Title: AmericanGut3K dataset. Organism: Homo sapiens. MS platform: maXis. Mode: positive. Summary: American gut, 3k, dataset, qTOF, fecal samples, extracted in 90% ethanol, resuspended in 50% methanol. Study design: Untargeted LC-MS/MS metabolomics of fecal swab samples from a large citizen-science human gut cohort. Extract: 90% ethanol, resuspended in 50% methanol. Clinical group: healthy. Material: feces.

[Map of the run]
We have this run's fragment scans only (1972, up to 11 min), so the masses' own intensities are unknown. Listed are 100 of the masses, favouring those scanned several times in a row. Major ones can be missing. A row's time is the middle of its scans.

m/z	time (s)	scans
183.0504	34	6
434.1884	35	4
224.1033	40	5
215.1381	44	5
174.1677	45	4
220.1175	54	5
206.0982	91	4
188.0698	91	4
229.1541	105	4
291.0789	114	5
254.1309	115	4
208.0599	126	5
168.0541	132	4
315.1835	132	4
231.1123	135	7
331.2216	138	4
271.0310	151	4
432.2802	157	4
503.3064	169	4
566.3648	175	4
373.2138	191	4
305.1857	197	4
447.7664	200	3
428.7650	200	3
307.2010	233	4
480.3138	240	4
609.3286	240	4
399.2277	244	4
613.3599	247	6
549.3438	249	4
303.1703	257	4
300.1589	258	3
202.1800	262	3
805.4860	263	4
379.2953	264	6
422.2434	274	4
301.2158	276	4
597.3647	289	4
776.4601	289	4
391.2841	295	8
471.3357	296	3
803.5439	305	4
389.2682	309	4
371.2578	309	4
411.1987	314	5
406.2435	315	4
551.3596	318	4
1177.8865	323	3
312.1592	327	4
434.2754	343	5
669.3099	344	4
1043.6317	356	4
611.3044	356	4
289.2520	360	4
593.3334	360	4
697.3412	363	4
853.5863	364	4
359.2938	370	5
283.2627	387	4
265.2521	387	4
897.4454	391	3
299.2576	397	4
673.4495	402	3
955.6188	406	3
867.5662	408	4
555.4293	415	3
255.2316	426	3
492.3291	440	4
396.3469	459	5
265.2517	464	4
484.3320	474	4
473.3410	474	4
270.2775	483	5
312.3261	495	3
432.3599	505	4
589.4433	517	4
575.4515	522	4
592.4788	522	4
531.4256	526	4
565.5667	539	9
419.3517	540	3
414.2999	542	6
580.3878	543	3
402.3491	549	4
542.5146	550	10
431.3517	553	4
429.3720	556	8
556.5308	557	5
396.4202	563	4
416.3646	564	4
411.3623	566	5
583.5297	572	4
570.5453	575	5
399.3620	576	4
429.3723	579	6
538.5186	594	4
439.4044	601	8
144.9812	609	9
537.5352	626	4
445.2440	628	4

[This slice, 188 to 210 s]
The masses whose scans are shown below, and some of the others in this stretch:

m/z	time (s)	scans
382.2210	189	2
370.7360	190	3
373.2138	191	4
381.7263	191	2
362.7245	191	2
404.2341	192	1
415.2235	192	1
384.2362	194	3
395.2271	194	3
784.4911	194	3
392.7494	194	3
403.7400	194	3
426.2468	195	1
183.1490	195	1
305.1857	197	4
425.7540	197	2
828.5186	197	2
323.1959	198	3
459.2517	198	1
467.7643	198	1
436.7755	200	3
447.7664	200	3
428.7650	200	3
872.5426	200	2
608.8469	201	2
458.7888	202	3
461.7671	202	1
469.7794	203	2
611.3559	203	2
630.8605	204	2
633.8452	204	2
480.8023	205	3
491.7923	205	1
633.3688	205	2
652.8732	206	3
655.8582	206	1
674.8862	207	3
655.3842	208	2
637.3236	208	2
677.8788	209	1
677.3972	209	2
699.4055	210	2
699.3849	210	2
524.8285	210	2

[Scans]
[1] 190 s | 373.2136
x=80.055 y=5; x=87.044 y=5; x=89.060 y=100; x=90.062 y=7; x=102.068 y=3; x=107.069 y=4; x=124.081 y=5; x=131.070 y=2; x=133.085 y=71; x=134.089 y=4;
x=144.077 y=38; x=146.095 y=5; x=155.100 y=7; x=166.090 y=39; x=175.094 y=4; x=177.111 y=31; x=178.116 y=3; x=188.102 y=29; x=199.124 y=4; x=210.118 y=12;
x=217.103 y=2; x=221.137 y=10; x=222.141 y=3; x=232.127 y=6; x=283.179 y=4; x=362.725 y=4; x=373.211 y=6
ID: Likely magnesium adduct ion: MgC11H33N4O8+. (p = 0.58)

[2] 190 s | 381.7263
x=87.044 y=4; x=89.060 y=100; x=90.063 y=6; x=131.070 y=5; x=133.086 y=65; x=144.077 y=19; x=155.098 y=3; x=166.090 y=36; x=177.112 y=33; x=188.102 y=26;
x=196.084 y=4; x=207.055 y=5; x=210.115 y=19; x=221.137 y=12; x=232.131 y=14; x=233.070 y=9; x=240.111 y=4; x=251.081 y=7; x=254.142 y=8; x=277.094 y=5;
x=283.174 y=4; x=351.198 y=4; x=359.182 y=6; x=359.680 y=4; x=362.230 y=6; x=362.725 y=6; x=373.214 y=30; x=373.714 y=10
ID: Small ions: 133.086 C6H13O3+, 89.060 C4H9O2+. Possible markers: 133.086 (polyethylene glycol unit), 89.060 (polyethylene glycol unit).

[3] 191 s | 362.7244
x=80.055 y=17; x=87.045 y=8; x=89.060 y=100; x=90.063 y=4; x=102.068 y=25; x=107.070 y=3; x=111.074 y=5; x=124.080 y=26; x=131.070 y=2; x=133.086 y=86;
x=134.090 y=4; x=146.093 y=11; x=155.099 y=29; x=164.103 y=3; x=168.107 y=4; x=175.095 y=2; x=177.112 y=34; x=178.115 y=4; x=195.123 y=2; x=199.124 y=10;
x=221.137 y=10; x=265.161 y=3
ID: Small ions: 133.086 C6H13O3+, 89.060 C4H9O2+, 87.045 C4H7O2+. Possible markers: 133.086 (polyethylene glycol unit), 89.060 (polyethylene glycol unit).

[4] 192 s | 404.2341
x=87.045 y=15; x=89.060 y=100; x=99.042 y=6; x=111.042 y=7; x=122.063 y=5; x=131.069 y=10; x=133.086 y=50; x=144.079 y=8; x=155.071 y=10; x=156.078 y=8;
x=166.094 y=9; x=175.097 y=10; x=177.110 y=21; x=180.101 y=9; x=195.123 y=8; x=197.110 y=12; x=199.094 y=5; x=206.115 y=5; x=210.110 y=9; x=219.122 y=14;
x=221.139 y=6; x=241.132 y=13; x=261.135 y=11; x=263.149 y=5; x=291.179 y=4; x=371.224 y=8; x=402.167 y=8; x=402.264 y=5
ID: Small ions: 133.086 C6H13O3+, 89.060 C4H9O2+. Possible markers: 133.086 (polyethylene glycol unit), 89.060 (polyethylene glycol unit).

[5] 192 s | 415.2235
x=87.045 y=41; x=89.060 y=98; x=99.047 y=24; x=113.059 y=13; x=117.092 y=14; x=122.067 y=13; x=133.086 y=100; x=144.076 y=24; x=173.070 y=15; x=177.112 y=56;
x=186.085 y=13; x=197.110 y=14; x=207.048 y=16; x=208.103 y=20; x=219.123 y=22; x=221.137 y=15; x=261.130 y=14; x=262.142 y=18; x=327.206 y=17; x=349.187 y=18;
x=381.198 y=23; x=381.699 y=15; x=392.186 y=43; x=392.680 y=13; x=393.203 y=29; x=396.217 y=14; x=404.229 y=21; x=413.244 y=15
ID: Small ions: 144.076 C5H10N3O2+, 133.086 C6H13O3+, 113.059 C6H9O2+, 89.060 C4H9O2+, 87.045 C4H7O2+. Possible markers: 133.086 (polyethylene glycol unit), 89.060 (polyethylene glycol unit).

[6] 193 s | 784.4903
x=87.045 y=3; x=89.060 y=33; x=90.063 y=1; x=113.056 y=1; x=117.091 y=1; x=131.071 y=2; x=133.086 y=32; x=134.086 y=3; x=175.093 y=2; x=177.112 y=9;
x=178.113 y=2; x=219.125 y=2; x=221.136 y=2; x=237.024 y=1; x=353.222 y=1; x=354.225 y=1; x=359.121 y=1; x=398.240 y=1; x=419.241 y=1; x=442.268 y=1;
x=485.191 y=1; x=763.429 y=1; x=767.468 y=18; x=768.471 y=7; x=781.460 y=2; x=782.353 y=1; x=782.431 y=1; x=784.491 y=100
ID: Likely HO-PEG17-OH, OCCOCCOCCOCCOCCOCCOCCOCCOCCOCCOCCOCCOCCOCCOCCOCCOCCO (C34H70O18, [M+NH4]+). This scan alone may not settle the call. (p = 0.78).
Chance of each structure for C34H70O18 [M+NH4]+:
HO-PEG17-OH, OCCOCCOCCOCCOCCOCCOCCOCCOCCOCCOCCOCCOCCOCCOCCOCCOCCO (0.78)
not listed (0.22)
Fragment ions:
784.491 C34H74NO18+ precursor
177.112 C8H17O4+ (*CCOCCOCCOCCO)
133.086 C6H13O3+ (*CCOCCOCCO)
89.060 C4H9O2+ (*CCOCCO)

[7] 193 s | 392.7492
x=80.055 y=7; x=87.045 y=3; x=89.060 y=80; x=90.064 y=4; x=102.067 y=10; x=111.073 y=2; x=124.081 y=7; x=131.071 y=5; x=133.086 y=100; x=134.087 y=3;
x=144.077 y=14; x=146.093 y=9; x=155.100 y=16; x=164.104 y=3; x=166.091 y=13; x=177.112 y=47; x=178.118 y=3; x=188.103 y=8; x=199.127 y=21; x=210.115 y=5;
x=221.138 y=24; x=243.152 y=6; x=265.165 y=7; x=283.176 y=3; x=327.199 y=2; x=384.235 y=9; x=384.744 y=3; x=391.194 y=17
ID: Small ions: 133.086 C6H13O3+, 89.060 C4H9O2+. Possible markers: 133.086 (polyethylene glycol unit), 89.060 (polyethylene glycol unit).

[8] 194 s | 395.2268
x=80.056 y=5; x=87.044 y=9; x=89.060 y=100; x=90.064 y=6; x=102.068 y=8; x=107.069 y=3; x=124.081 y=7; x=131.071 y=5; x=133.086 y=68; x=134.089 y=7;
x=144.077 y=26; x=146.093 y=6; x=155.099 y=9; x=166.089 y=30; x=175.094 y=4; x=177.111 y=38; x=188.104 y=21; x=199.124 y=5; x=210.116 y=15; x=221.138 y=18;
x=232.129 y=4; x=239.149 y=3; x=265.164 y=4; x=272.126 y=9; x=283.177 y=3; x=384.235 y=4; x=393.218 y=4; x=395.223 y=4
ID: Likely magnesium adduct ion: MgC18H33N3O5+. (p = 0.52)

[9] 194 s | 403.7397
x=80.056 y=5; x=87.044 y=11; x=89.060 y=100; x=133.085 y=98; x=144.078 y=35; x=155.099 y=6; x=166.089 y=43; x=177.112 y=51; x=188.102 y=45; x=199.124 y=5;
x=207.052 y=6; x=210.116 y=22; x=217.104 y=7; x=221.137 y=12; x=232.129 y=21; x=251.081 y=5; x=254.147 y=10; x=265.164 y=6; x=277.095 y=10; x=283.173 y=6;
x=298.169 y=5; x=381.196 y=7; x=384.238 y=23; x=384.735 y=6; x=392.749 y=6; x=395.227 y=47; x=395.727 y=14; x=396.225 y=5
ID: Small ions: 133.085 C6H13O3+, 89.060 C4H9O2+, 87.044 C4H7O2+. Possible markers: 133.085 (polyethylene glycol unit), 89.060 (polyethylene glycol unit).

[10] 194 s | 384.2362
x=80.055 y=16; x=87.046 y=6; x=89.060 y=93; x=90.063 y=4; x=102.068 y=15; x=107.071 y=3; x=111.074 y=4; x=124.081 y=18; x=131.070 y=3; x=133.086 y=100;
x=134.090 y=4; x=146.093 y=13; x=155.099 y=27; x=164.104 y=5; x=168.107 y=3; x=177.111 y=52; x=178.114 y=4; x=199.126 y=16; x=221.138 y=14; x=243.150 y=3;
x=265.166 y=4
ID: Ion formula probably C20H34NO6+. This scan alone may not settle the call. (p = 0.84).
Fragment ions:
221.138 C10H21O5+
177.111 C8H17O4+
133.086 C6H13O3+
89.060 C4H9O2+

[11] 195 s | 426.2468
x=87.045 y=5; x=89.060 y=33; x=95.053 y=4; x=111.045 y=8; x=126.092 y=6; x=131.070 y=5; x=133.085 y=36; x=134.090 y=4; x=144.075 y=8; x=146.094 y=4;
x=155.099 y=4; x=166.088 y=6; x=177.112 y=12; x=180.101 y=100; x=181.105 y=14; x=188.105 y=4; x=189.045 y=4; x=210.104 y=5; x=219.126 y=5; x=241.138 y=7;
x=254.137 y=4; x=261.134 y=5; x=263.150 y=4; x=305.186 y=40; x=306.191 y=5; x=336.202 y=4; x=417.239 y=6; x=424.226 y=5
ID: Small ions: 111.045 C6H7O2+, 89.060 C4H9O2+. Possible markers: 89.060 (polyethylene glycol unit).

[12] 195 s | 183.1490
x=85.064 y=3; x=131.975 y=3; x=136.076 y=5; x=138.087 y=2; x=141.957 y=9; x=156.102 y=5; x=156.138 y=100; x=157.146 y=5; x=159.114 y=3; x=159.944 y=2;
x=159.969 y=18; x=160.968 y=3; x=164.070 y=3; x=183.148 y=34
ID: Ion C10H19N2O+, likely [M+H]+ of C10H18N2O; structure open. This scan alone may not settle the call. (p = 0.91).
Fragment ions:
183.148 C10H19N2O+ precursor
156.138 C9H18NO+ loss of HCN

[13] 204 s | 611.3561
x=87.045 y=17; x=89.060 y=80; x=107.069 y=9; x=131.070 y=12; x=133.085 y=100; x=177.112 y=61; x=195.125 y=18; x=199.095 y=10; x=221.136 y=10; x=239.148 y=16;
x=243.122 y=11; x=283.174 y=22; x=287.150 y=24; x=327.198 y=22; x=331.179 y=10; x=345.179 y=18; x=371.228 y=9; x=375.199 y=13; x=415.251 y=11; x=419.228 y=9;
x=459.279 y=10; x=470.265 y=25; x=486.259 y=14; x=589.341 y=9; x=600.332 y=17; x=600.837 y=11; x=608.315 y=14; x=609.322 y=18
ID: Ion formula probably C34H52NaO8+. This scan alone may not settle the call. (p = 0.70).
Fragment ions:
287.150 C14H23O6+
283.174 C12H27O7+
243.122 C12H19O5+
239.148 C10H23O6+
131.070 C6H11O3+
87.045 C4H7O2+

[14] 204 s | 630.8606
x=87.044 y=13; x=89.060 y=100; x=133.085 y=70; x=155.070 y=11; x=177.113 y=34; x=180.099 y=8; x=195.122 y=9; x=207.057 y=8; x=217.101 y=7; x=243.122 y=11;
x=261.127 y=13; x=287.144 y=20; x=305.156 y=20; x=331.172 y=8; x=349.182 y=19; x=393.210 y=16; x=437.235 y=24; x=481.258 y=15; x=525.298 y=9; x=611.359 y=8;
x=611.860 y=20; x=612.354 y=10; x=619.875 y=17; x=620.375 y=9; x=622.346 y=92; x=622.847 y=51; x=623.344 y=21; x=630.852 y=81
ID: Small ions: 155.070 C8H11O3+, 89.060 C4H9O2+, 87.044 C4H7O2+. Possible markers: 89.060 (polyethylene glycol unit).

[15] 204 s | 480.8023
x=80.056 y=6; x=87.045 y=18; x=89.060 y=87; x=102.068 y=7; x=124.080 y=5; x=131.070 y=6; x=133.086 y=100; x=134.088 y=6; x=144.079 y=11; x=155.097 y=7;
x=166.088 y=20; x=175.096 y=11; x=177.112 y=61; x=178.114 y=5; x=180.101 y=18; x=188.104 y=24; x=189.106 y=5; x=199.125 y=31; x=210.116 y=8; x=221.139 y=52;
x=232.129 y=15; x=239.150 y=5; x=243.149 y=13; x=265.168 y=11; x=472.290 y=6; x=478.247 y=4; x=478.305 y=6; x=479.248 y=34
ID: Small ions: 133.086 C6H13O3+, 89.060 C4H9O2+. Possible markers: 133.086 (polyethylene glycol unit), 89.060 (polyethylene glycol unit).

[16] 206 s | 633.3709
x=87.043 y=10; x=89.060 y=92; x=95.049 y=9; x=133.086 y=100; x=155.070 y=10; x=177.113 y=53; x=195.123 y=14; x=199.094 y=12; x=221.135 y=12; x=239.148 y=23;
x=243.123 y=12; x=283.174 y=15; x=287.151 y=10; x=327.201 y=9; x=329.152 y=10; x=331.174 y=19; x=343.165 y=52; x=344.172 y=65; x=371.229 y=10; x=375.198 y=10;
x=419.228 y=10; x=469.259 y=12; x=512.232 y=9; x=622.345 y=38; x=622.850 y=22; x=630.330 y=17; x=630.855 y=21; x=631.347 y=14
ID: Ion formula probably C28H57O15+. This scan alone may not settle the call. (p = 0.73).
Chance of each structure for C28H56O15 [M+H]+:
COC(=O)CCOCCOCCOCCOCCOCCOCCOCCOCCOCCOCCOCCOCCO (0.27)
CC(=O)OCCOCCOCCOCCOCCOCCOCCOCCOCCOCCOCCOCCOCCO (0.12)
not listed (0.61)
Fragment ions:
331.174 C16H27O7+
329.152 C23H21O2+
327.201 C14H31O8+
283.174 C12H27O7+
239.148 C10H23O6+
195.123 C8H19O5+
177.113 C8H17O4+
155.070 C8H11O3+
133.086 C6H13O3+
95.049 C6H7O+
89.060 C4H9O2+
87.043 C4H7O2+

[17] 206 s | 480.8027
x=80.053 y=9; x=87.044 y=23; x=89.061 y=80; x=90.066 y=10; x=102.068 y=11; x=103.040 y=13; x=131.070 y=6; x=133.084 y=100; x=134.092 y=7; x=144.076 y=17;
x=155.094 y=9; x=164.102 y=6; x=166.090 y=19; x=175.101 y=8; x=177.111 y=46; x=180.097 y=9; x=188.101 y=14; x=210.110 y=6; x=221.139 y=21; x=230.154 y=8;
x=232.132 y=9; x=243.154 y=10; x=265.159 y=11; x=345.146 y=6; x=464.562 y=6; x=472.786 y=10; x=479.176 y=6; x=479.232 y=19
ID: Small ions: 131.070 C6H11O3+, 87.044 C4H7O2+.

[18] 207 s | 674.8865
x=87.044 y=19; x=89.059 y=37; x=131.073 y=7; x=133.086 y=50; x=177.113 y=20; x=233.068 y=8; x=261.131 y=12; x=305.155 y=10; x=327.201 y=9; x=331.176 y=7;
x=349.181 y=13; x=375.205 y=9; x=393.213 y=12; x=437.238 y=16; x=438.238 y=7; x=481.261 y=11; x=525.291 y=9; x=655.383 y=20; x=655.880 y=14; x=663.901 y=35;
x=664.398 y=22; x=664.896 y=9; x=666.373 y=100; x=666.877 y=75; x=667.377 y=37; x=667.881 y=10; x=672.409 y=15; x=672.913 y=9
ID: Small ions: 133.086 C6H13O3+, 89.059 C4H9O2+, 87.044 C4H7O2+. Possible markers: 133.086 (polyethylene glycol unit), 89.059 (polyethylene glycol unit).

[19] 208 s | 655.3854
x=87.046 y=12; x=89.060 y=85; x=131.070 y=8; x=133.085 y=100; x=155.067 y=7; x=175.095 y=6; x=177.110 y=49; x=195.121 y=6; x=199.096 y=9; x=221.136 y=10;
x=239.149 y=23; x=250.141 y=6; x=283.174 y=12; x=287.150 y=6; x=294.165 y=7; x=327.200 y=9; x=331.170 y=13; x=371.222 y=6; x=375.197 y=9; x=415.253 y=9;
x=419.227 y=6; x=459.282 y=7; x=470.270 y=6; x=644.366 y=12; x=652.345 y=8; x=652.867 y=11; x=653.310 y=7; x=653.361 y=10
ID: Ion formula probably C31H59O14+. This scan alone may not settle the call. (p = 0.70).
Fragment ions:
419.227 C20H35O9+
415.253 C18H39O10+
327.200 C14H31O8+
287.150 C14H23O6+
283.174 C12H27O7+
239.149 C10H23O6+
199.096 C10H15O4+
175.095 C8H15O4+
133.085 C6H13O3+
131.070 C6H11O3+
89.060 C4H9O2+

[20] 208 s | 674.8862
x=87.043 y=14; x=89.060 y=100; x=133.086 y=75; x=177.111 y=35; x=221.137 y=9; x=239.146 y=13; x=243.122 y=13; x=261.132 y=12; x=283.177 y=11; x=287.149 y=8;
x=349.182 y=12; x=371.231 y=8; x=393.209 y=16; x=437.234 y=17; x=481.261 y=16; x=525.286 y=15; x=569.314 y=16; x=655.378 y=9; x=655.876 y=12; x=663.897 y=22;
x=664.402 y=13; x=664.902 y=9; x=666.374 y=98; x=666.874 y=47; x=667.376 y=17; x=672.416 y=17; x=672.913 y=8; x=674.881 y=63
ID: Small ions: 133.086 C6H13O3+, 87.043 C4H7O2+. Possible markers: 133.086 (polyethylene glycol unit).

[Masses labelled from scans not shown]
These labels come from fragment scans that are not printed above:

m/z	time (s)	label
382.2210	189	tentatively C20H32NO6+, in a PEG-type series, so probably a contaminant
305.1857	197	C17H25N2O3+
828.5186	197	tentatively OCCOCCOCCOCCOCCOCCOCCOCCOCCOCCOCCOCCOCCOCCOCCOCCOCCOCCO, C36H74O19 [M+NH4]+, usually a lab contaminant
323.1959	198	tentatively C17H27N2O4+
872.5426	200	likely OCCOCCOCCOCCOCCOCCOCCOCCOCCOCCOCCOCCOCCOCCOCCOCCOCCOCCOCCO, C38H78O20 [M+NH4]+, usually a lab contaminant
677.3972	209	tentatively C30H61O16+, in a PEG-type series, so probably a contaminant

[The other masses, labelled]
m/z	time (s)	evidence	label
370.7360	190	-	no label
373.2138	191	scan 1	probably a magnesium adduct ion
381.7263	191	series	likely an ethoxylated polymer, one of a series 44.026 Da apart in neutral mass
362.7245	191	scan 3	no label
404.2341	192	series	likely an ethoxylated polymer, one of a series 44.026 Da apart in neutral mass
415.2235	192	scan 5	no label
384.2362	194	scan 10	tentatively C20H34NO6+
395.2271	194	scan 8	probably a magnesium adduct ion
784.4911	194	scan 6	likely HO-PEG17-OH, C34H70O18 [M+NH4]+, usually a lab contaminant
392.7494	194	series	likely an ethoxylated polymer, one of a series 44.026 Da apart in neutral mass
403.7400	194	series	likely an ethoxylated polymer, one of a series 44.026 Da apart in neutral mass
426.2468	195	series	likely an ethoxylated polymer, one of a series 44.026 Da apart in neutral mass
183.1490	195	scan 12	probably C10H18N2O [M+H]+
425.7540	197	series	likely an ethoxylated polymer, one of a series 44.026 Da apart in neutral mass
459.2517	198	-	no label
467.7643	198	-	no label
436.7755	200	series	likely an ethoxylated polymer, one of a series 44.026 Da apart in neutral mass
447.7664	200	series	likely an ethoxylated polymer, one of a series 44.026 Da apart in neutral mass
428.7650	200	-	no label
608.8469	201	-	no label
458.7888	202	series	likely an ethoxylated polymer, one of a series 44.026 Da apart in neutral mass
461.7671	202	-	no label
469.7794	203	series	likely an ethoxylated polymer, one of a series 44.026 Da apart in neutral mass
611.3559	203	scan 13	tentatively C34H52NaO8+, in a PEG-type series, so probably a contaminant
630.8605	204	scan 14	no label
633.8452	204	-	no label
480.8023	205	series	likely an ethoxylated polymer, one of a series 44.026 Da apart in neutral mass
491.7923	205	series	likely an ethoxylated polymer, one of a series 44.026 Da apart in neutral mass
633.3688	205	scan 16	tentatively C28H57O15+, in a PEG-type series, so probably a contaminant
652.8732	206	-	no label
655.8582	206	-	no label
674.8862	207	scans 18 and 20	no label
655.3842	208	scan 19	tentatively C31H59O14+, in a PEG-type series, so probably a contaminant
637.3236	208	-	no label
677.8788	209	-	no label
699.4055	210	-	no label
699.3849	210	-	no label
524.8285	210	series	likely an ethoxylated polymer, one of a series 44.026 Da apart in neutral mass